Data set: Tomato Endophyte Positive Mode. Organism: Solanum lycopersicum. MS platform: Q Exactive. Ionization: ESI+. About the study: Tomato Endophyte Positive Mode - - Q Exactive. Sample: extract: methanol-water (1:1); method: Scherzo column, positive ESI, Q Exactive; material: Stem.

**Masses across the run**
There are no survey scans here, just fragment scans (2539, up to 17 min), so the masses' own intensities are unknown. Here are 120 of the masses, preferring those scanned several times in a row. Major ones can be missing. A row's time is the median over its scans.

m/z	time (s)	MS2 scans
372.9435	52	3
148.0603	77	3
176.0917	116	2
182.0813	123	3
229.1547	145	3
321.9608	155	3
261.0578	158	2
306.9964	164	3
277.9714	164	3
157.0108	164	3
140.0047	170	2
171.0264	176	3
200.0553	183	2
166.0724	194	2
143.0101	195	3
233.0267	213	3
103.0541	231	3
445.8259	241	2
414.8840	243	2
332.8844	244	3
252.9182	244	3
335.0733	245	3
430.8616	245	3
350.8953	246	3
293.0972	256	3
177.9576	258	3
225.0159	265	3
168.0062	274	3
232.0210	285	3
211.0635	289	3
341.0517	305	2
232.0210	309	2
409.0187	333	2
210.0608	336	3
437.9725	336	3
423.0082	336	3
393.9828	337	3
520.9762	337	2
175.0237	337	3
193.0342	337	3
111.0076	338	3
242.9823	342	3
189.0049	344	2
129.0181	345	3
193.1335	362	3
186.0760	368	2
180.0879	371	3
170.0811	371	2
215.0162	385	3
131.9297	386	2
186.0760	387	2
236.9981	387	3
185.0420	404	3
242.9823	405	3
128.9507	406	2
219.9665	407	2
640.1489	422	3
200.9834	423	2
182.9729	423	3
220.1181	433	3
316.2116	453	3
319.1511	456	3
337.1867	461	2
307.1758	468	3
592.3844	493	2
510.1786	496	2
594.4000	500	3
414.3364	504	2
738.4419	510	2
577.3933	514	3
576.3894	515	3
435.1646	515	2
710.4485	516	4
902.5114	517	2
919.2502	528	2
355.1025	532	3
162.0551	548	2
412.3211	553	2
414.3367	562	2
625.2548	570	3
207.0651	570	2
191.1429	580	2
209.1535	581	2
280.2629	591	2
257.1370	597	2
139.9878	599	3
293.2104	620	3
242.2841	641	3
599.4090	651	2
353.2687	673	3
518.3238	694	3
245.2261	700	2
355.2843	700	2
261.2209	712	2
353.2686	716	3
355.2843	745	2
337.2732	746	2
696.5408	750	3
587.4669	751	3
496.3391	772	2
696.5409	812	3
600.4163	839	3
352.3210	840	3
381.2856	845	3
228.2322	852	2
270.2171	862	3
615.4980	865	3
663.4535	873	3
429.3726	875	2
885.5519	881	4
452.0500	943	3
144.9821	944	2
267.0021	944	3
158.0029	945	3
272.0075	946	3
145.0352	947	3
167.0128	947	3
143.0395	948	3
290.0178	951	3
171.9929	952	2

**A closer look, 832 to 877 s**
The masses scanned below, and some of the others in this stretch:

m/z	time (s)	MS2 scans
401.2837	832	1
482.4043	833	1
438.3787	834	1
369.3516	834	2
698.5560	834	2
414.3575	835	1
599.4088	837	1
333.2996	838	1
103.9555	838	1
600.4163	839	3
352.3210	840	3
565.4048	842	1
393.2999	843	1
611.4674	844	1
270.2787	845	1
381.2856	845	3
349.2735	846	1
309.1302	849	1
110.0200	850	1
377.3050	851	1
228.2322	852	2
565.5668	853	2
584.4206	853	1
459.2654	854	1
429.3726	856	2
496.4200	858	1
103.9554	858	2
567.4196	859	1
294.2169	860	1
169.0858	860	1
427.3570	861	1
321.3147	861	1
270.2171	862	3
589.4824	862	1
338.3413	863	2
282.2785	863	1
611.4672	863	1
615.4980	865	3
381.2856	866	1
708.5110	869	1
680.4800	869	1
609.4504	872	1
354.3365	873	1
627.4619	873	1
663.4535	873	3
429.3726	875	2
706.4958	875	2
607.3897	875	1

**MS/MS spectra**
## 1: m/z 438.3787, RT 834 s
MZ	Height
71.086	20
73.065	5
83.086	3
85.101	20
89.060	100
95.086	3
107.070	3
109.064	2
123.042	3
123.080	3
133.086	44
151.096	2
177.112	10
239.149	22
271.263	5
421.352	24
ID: Ion C23H52NO6+, likely [M+NH4]+ of C23H48O6; structure open. Class: Organooxygen compounds.
Peak assignments: 71.086 C5H11+; 73.065 C4H9O+; 85.101 C6H13+; 239.149 C10H23O6+ (C13H29N lost); 421.352 C23H49O6+ (NH3 lost)

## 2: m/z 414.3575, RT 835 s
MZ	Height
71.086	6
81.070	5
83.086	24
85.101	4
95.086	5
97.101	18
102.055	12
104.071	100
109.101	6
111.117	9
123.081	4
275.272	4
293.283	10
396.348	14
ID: The ion is C24H48NO4+.
Peak assignments: 71.086 C5H11+; 81.070 C6H9+; 83.086 C6H11+; 85.101 C6H13+; 95.086 C7H11+; 97.101 C7H13+; 102.055 C4H8NO2+; 104.071 C4H10NO2+; 109.101 C8H13+; 111.117 C8H15+; 293.283 C20H37O+ (C4H11NO3 lost); 396.348 C24H46NO3+ (H2O lost)

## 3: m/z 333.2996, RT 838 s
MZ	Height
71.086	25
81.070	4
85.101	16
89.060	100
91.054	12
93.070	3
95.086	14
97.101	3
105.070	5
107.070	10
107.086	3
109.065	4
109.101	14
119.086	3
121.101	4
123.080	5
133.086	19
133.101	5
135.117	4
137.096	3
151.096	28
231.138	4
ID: Ion C19H41O4+, likely [M+H]+ of C19H40O4; structure open.
Chance of each structure for C19H40O4 [M+H]+: 2-[2-(2-tridecoxyethoxy)ethoxy]ethanol, CCCCCCCCCCCCCOCCOCCOCCO (0.51); none of these (0.49)
Peak assignments: 71.086 C5H11+; 81.070 C6H9+; 85.101 C6H13+; 91.054 C7H7+; 95.086 C7H11+; 105.070 C8H9+; 107.070 C4H11O3+; 109.065 C7H9O+; 109.101 C8H13+; 123.080 C8H11O+; 133.101 C10H13+; 135.117 C10H15+; 151.096 C6H15O4+ (C13H26 lost)

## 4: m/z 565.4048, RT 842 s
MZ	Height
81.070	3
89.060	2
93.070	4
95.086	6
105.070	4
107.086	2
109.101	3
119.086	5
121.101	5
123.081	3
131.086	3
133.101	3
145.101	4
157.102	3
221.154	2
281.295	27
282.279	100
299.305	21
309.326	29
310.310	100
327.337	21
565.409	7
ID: Best ion formula, uncertain: C40H53O2+. A better scan would help confirm this. Much of the strong signal is not assigned to this ion.

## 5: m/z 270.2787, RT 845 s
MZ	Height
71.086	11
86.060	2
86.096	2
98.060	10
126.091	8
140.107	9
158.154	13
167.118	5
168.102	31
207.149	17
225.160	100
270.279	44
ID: Small ions: 158.154 C9H20NO+, 71.086 C5H11+. No formula scored well. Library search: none.

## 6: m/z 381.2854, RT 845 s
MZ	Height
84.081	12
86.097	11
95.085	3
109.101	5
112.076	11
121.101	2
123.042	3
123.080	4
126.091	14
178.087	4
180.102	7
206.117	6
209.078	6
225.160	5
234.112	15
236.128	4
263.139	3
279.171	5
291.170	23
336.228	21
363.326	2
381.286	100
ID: Mass differences fit C2H7N to 336.228. Small ions: 126.091 C7H12NO+, 123.080 C8H11O+, 121.101 C9H13+, 112.076 C6H10NO+, 109.101 C8H13+, 95.085 C7H11+, 86.097 C5H12N+, 84.081 C5H10N+. Commonly read as 86.097 (leucine or isoleucine immonium), 84.081 (lysine or pipecolate immonium), though other structures fit. Tentative formulas, best first: C20H37N4O3+ 0.10. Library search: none.

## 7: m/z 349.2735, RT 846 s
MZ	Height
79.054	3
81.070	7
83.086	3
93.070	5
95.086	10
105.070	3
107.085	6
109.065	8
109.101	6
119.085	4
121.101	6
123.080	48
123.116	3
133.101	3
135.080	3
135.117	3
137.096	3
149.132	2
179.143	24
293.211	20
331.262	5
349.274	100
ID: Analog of FA 18:3 ethyl ester; mass difference +42.0106, +C2H2O. (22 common, 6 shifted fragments) So [M+H]+ of C22H36O3. The formula is firmer than the structure.
Peak assignments: 79.054 C6H7+; 81.070 C6H9+; 83.086 C6H11+; 93.070 C7H9+; 95.086 C7H11+; 105.070 C8H9+; 107.085 C8H11+; 109.065 C7H9O+; 109.101 C8H13+; 119.085 C9H11+; 121.101 C9H13+; 123.080 C8H11O+; 123.116 C9H15+; 133.101 C10H13+; 135.080 C9H11O+; 135.117 C10H15+; 137.096 C9H13O+; 149.132 C11H17+; 179.143 C12H19O+ (C10H18O2 lost); 349.274 C22H37O3+ precursor

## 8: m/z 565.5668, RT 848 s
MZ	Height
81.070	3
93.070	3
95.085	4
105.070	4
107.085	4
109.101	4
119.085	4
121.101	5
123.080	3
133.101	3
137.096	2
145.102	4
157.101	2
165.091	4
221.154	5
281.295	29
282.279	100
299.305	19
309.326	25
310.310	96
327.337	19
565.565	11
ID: [M+H]+ of C36H72N2O2; probably N-[2-(hexadecanoylamino)ethyl]octadecanamide, CCCCCCCCCCCCCCCCCC(=O)NCCNC(=O)CCCCCCCCCCCCCCC or a near isomer.
Peak assignments: 95.085 C7H11+; 119.085 C9H11+; 121.101 C9H13+; 221.154 C14H21O2+; 281.295 C18H37N2+; 282.279 C18H36NO+; 299.305 C18H39N2O+; 309.326 C20H41N2+; 310.310 C20H40NO+; 327.337 C20H43N2O+; 565.565 C36H73N2O2+ precursor

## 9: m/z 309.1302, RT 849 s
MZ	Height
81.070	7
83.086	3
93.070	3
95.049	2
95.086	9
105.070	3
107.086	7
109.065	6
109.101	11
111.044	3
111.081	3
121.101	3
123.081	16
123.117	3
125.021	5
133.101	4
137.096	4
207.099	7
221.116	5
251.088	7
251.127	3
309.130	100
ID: Best ion formula, uncertain: C14H22NaO6+. A better scan would help confirm this.
Peak assignments: 81.070 C6H9+; 83.086 C6H11+; 93.070 C7H9+; 95.049 C6H7O+; 95.086 C7H11+; 105.070 C8H9+; 107.086 C8H11+; 109.065 C7H9O+; 109.101 C8H13+; 111.044 C6H7O2+ (C8H15NaO4 lost); 111.081 C7H11O+ (C7H11NaO5 lost); 121.101 C9H13+ (C5H9NaO6 lost); 123.081 C8H11O+ (C6H11NaO5 lost); 123.117 C9H15+ (C5H7NaO6 lost); 125.021 C4H6NaO3+ (C10H16O3 lost); 133.101 C10H13+ (C4H9NaO6 lost); 137.096 C9H13O+ (C5H9NaO5 lost); 207.099 C10H16NaO3+ (C4H6O3 lost); 251.088 C11H16NaO5+ (C3H6O lost); 251.127 C14H19O4+; 309.130 C14H22NaO6+ precursor

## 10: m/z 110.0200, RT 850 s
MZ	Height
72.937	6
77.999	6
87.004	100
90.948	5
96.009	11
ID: Likely inorganic or metal-containing ion.

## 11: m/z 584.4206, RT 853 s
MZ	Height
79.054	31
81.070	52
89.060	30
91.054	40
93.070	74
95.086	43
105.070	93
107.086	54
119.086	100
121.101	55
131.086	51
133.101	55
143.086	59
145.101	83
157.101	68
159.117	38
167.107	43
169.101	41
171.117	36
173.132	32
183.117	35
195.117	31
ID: Small ions: 173.132 C13H17+, 171.117 C13H15+, 169.101 C13H13+, 159.117 C12H15+, 157.101 C12H13+, 145.101 C11H13+, 143.086 C11H11+, 133.101 C10H13+, 131.086 C10H11+, 121.101 C9H13+, 119.086 C9H11+, 107.086 C8H11+, 105.070 C8H9+, 95.086 C7H11+, 93.070 C7H9+, 91.054 C7H7+, 89.060 C4H9O2+, 81.070 C6H9+, 79.054 C6H7+. Commonly read as 91.054 (benzyl or tropylium), 89.060 (polyethylene glycol unit), though other structures fit. No formula scored well. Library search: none.

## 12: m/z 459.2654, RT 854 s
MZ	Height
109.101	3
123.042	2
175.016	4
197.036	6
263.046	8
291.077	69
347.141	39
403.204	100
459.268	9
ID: Best ion formula, uncertain: C27H40O4P+.
Peak assignments: 175.016 C6H8O4P+; 197.036 C9H10O3P+; 263.046 C13H12O4P+ (C14H28 lost); 291.077 C15H16O4P+ (C12H24 lost); 347.141 C19H24O4P+ (C8H16 lost); 403.204 C23H32O4P+ (C4H8 lost); 459.268 C27H40O4P+ precursor

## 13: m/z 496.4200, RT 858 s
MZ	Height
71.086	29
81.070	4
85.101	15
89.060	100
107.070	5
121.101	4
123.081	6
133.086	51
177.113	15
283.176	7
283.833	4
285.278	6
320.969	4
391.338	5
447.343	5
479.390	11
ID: [M+NH4]+ of C26H54O7; a weak lead is 3,6,9,12,15,18-Hexaoxadotriacontan-1-ol, CCCCCCCCCCCCCCOCCOCCOCCOCCOCCOCCO or something close to it.
Peak assignments: 71.086 C5H11+; 85.101 C6H13+; 107.070 C4H11O3+; 123.081 C8H11O+; 283.176 C12H27O7+

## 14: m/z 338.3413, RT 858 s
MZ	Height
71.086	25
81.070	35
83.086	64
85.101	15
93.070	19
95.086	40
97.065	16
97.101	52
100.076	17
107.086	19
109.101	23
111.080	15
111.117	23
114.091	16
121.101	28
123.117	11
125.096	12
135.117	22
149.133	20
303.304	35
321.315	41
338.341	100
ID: Ion C22H44NO+, likely [M+H]+ of C22H43NO; structure open.
Peak assignments: 71.086 C5H11+; 81.070 C6H9+; 83.086 C6H11+; 85.101 C6H13+; 93.070 C7H9+; 95.086 C7H11+; 97.065 C6H9O+; 97.101 C7H13+; 100.076 C5H10NO+; 107.086 C8H11+; 109.101 C8H13+; 111.080 C7H11O+; 111.117 C8H15+; 114.091 C6H12NO+; 121.101 C9H13+; 123.117 C9H15+; 125.096 C8H13O+; 135.117 C10H15+; 149.133 C11H17+; 303.304 C22H39+ (H2O + NH3 lost); 321.315 C22H41O+ (NH3 lost); 338.341 C22H44NO+ precursor

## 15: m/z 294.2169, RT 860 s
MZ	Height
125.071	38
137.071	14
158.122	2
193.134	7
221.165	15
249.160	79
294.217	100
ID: Mass differences fit C2H7N to 249.160. Tentative formulas, best first: C16H28N3O2+ 0.70. If C16H28N3O2+: peaks explained: 249.160 C14H21N2O2+, 221.165 C13H21N2O+, 193.134 C11H17N2O+, 137.071 C7H9N2O+, 125.071 C6H9N2O+. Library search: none.

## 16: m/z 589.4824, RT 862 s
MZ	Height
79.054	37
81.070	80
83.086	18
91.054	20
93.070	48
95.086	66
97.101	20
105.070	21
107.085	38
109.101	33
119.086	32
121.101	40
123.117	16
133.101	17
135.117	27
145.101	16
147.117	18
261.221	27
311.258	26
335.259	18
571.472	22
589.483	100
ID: The ion is C37H65O5+. Class: Glycerolipids.
Peak assignments: 79.054 C6H7+; 81.070 C6H9+; 83.086 C6H11+; 91.054 C7H7+; 93.070 C7H9+; 95.086 C7H11+; 97.101 C7H13+; 105.070 C8H9+; 107.085 C8H11+; 109.101 C8H13+; 119.086 C9H11+; 121.101 C9H13+; 123.117 C9H15+; 133.101 C10H13+; 135.117 C10H15+; 145.101 C11H13+; 147.117 C11H15+; 261.221 C18H29O+; 311.258 C19H35O3+; 335.259 C21H35O3+; 571.472 C37H63O4+ (H2O lost); 589.483 C37H65O5+ precursor

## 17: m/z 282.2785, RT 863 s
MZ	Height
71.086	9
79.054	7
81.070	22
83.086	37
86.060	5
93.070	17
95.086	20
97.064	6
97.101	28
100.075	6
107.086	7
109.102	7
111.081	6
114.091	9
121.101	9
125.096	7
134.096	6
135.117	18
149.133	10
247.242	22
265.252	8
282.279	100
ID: Tentatively the lipid FA 18:1 amide (C18H35NO, [M+H]+).
Peak assignments: 71.086 C5H11+; 79.054 C6H7+; 81.070 C6H9+; 83.086 C6H11+ (C12H25NO lost); 86.060 C4H8NO+ (C14H28 lost); 93.070 C7H9+; 95.086 C7H11+ (C11H25NO lost); 97.064 C6H9O+ (C12H27N lost); 97.101 C7H13+ (C11H23NO lost); 100.075 C5H10NO+ (C13H26 lost); 107.086 C8H11+; 109.102 C8H13+ (C10H23NO lost); 111.081 C7H11O+ (C11H25N lost); 114.091 C6H12NO+ (C12H24 lost); 121.101 C9H13+; 125.096 C8H13O+ (C10H23N lost); 135.117 C10H15+; 149.133 C11H17+; 247.242 C18H31+ (H2O + NH3 lost); 265.252 C18H33O+ (NH3 lost); 282.279 C18H36NO+ precursor

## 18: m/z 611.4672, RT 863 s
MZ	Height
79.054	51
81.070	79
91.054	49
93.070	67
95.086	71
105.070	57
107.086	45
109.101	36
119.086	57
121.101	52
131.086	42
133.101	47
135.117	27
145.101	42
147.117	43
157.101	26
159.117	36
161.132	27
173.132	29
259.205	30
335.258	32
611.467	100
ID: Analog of DG 36:6; mass difference -2.0157, -H2. 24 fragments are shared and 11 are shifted. So [M+H]+ of C39H62O5. Most simply two fewer hydrogens (one more ring or double bond), position undetermined. The formula is firmer than the structure.
Peak assignments: 79.054 C6H7+; 81.070 C6H9+; 91.054 C7H7+; 93.070 C7H9+; 95.086 C7H11+; 105.070 C8H9+; 107.086 C8H11+; 109.101 C8H13+; 119.086 C9H11+; 121.101 C9H13+; 131.086 C10H11+; 133.101 C10H13+; 135.117 C10H15+; 145.101 C11H13+; 147.117 C11H15+; 157.101 C12H13+; 159.117 C12H15+; 161.132 C12H17+; 173.132 C13H17+; 259.205 C18H27O+; 335.258 C21H35O3+; 611.467 C39H63O5+ precursor

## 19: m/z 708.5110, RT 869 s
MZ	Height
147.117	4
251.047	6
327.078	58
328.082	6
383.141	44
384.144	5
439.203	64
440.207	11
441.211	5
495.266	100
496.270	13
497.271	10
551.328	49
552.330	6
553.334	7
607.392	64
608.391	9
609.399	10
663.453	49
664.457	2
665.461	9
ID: Mass differences fit C2H7N to 663.453. Tentative formulas, best first: C44H71NO4P+ 0.11. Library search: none.

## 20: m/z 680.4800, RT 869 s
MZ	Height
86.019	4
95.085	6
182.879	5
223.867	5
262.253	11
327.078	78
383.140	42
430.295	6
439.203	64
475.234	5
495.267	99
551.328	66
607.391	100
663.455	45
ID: [M+NH4]+ of C42H63O4P; best candidate, uncertain: Tris(2,4-di-tert-butylphenyl)phosphate, CC(C)(C)c1ccc(OP(=O)(Oc2ccc(C(C)(C)C)cc2C(C)(C)C)Oc2ccc(C(C)(C)C)cc2C(C)(C)C)c(C(C)(C)C)c1. Class: Organic phosphoric acids and derivatives.
Chance of each structure for C42H63O4P [M+NH4]+: Tris(2,4-di-tert-butylphenyl)phosphate, CC(C)(C)c1ccc(OP(=O)(Oc2ccc(C(C)(C)C)cc2C(C)(C)C)Oc2ccc(C(C)(C)C)cc2C(C)(C)C)c(C(C)(C)C)c1 (0.66); none of these (0.34)
Peak assignments: 95.085 C7H11+; 262.253 C18H32N+; 327.078 C18H16O4P+; 383.140 C22H24O4P+; 439.203 C26H32O4P+; 495.267 C30H40O4P+ (C12H27N lost); 551.328 C34H48O4P+ (C8H19N lost); 607.391 C38H56O4P+ (C4H11N lost); 663.455 C42H64O4P+ (NH3 lost)

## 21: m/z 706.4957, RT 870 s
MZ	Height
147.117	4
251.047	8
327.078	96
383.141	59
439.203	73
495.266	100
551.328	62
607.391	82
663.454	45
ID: Tentative formulas, best first: C44H69NO4P+ 0.10. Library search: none.

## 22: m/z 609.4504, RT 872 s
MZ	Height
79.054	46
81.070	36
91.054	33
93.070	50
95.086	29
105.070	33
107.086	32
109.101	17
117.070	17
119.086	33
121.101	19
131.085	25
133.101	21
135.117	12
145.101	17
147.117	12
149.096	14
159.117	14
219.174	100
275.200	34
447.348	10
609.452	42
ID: Best ion formula, uncertain: C39H61O5+.
Peak assignments: 79.054 C6H7+; 81.070 C6H9+; 91.054 C7H7+; 93.070 C7H9+; 95.086 C7H11+; 105.070 C8H9+; 107.086 C8H11+; 109.101 C8H13+; 117.070 C9H9+; 119.086 C9H11+; 121.101 C9H13+; 131.085 C10H11+; 133.101 C10H13+; 135.117 C10H15+; 145.101 C11H13+; 147.117 C11H15+; 149.096 C10H13O+; 159.117 C12H15+; 219.174 C15H23O+; 275.200 C18H27O2+; 447.348 C28H47O4+ (C11H14O lost); 609.452 C39H61O5+ precursor

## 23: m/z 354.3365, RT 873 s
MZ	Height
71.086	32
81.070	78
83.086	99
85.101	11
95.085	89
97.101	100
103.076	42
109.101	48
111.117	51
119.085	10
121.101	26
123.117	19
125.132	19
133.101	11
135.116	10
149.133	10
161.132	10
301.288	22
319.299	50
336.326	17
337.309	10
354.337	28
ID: The ion is C22H44NO2+.
Peak assignments: 71.086 C5H11+; 81.070 C6H9+; 83.086 C6H11+; 85.101 C6H13+; 95.085 C7H11+; 97.101 C7H13+; 103.076 C5H11O2+; 109.101 C8H13+; 111.117 C8H15+; 119.085 C9H11+; 121.101 C9H13+; 123.117 C9H15+; 125.132 C9H17+; 133.101 C10H13+; 135.116 C10H15+; 149.133 C11H17+; 161.132 C12H17+; 301.288 C22H37+ (2 H2O + NH3 lost); 319.299 C22H39O+ (H2O + NH3 lost); 336.326 C22H42NO+ (H2O lost); 337.309 C22H41O2+ (NH3 lost); 354.337 C22H44NO2+ precursor

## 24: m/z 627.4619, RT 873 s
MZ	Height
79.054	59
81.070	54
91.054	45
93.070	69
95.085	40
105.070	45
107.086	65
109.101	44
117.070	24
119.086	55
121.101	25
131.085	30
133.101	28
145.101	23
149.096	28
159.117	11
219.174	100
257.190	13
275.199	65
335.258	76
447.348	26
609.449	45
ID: Best ion formula, uncertain: C39H63O6+.
Peak assignments: 79.054 C6H7+; 81.070 C6H9+; 91.054 C7H7+; 93.070 C7H9+; 95.085 C7H11+; 105.070 C8H9+; 107.086 C8H11+; 109.101 C8H13+; 117.070 C9H9+; 119.086 C9H11+; 121.101 C9H13+; 131.085 C10H11+; 133.101 C10H13+; 145.101 C11H13+; 149.096 C10H13O+; 159.117 C12H15+; 219.174 C15H23O+; 257.190 C18H25O+; 335.258 C21H35O3+; 447.348 C28H47O4+ (C11H16O2 lost); 609.449 C39H61O5+ (H2O lost)

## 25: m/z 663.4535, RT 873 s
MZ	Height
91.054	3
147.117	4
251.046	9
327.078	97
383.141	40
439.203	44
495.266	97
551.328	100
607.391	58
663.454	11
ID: Elutes with scan 20, and together they fit one molecule, C42H63O4P, as [M+NH4]+ there and [M+H]+ here. Going by this scan only: Mass differences fit C4H8 to 607.391. Tentative formulas, best first: C42H64O4P+ 0.57. Top candidate: [M+H]+ of C42H63O4P. If C42H64O4P+: assigned product ions: 607.391 C38H56O4P+, 551.328 C34H48O4P+, 495.266 C30H40O4P+, 439.203 C26H32O4P+, 383.141 C22H24O4P+, 327.078 C18H16O4P+, 251.046 C12H12O4P+. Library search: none.

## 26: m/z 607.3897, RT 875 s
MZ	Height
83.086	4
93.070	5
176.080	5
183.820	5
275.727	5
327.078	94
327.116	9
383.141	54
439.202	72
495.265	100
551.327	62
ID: Ion C38H56O4P+, likely [M+H]+ of C38H55O4P; structure open. Class: Organic phosphoric acids and derivatives.
Chance of each structure for C38H55O4P [M+H]+: CC(C)(C)c1ccc(OP(=O)(Oc2ccc(C(C)(C)C)cc2C(C)(C)C)Oc2ccc(C(C)(C)C)cc2C(C)(C)C)cc1 (in silico) (0.15); (2-tert-butylphenyl) bis(2,4-ditert-butylphenyl) phosphate, CC(C)(C)c1ccc(OP(=O)(Oc2ccccc2C(C)(C)C)Oc2ccc(C(C)(C)C)cc2C(C)(C)C)c(C(C)(C)C)c1 (0.14); none of these (0.71)
Peak assignments: 83.086 C6H11+; 93.070 C7H9+; 327.078 C18H16O4P+; 383.141 C22H24O4P+; 439.202 C26H32O4P+ (C12H24 lost); 495.265 C30H40O4P+ (C8H16 lost); 551.327 C34H48O4P+ (C4H8 lost)

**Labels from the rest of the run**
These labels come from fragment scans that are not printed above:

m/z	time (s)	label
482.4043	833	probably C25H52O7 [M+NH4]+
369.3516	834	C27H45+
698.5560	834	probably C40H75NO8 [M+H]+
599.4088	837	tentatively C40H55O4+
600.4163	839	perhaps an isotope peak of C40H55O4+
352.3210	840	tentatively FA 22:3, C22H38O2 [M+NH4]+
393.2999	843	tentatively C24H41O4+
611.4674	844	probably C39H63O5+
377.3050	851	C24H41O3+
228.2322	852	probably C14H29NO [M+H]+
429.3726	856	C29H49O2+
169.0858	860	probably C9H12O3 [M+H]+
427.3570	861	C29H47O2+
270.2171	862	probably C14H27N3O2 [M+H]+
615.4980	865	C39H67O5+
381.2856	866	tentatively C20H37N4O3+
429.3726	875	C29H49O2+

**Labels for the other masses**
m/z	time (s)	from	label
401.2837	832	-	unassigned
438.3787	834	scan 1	probably C23H48O6 [M+NH4]+
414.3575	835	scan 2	C24H48NO4+
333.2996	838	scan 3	probably C19H40O4 [M+H]+
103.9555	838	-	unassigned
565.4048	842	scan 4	tentatively C40H53O2+ (the spectrum may be mixed)
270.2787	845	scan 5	unassigned
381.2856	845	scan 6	unassigned
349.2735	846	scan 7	probably C22H36O3 [M+H]+
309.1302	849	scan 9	tentatively C14H22NaO6+
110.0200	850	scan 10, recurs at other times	probably an inorganic or metal-containing ion (perhaps background, or a peak's tail)
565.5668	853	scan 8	likely N-[2-(hexadecanoylamino)ethyl]octadecanamide or an isomer, C36H72N2O2 [M+H]+, usually a lab contaminant
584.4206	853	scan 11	unassigned
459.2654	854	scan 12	tentatively C27H40O4P+
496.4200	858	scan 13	tentatively 3,6,9,12,15,18-Hexaoxadotriacontan-1-ol or an isomer, C26H54O7 [M+NH4]+, usually a lab contaminant
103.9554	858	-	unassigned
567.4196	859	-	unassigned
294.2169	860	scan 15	unassigned
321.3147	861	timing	probably [M+H-NH3]+ of the molecule that gives 338.3413 (C22H43NO)
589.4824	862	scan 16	C37H65O5+
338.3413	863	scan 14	probably C22H43NO [M+H]+
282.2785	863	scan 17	tentatively FA 18:1 amide, C18H35NO [M+H]+, usually a lab contaminant
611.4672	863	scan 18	probably C39H62O5 [M+H]+
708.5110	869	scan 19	unassigned
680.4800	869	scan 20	tentatively Tris(2,4-di-tert-butylphenyl)phosphate, C42H63O4P [M+NH4]+, usually a lab contaminant
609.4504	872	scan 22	tentatively C39H61O5+
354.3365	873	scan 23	C22H44NO2+
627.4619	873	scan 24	tentatively C39H63O6+
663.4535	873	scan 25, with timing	probably [M+H]+ of the molecule that gives 680.4800 (tentatively Tris(2,4-di-tert-butylphenyl)phosphate), usually a lab contaminant
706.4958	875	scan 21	unassigned
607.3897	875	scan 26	probably C38H55O4P [M+H]+

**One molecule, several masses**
- At 863 s, 2 masses probably come from one molecule, C22H43NO: 338.3413 [M+H]+ and 321.3147 [M+H-NH3]+.
- At 869 s, 2 masses probably come from one molecule, tentatively Tris(2,4-di-tert-butylphenyl)phosphate (C42H63O4P), usually a lab contaminant: 680.4800 [M+NH4]+ and 663.4535 [M+H]+.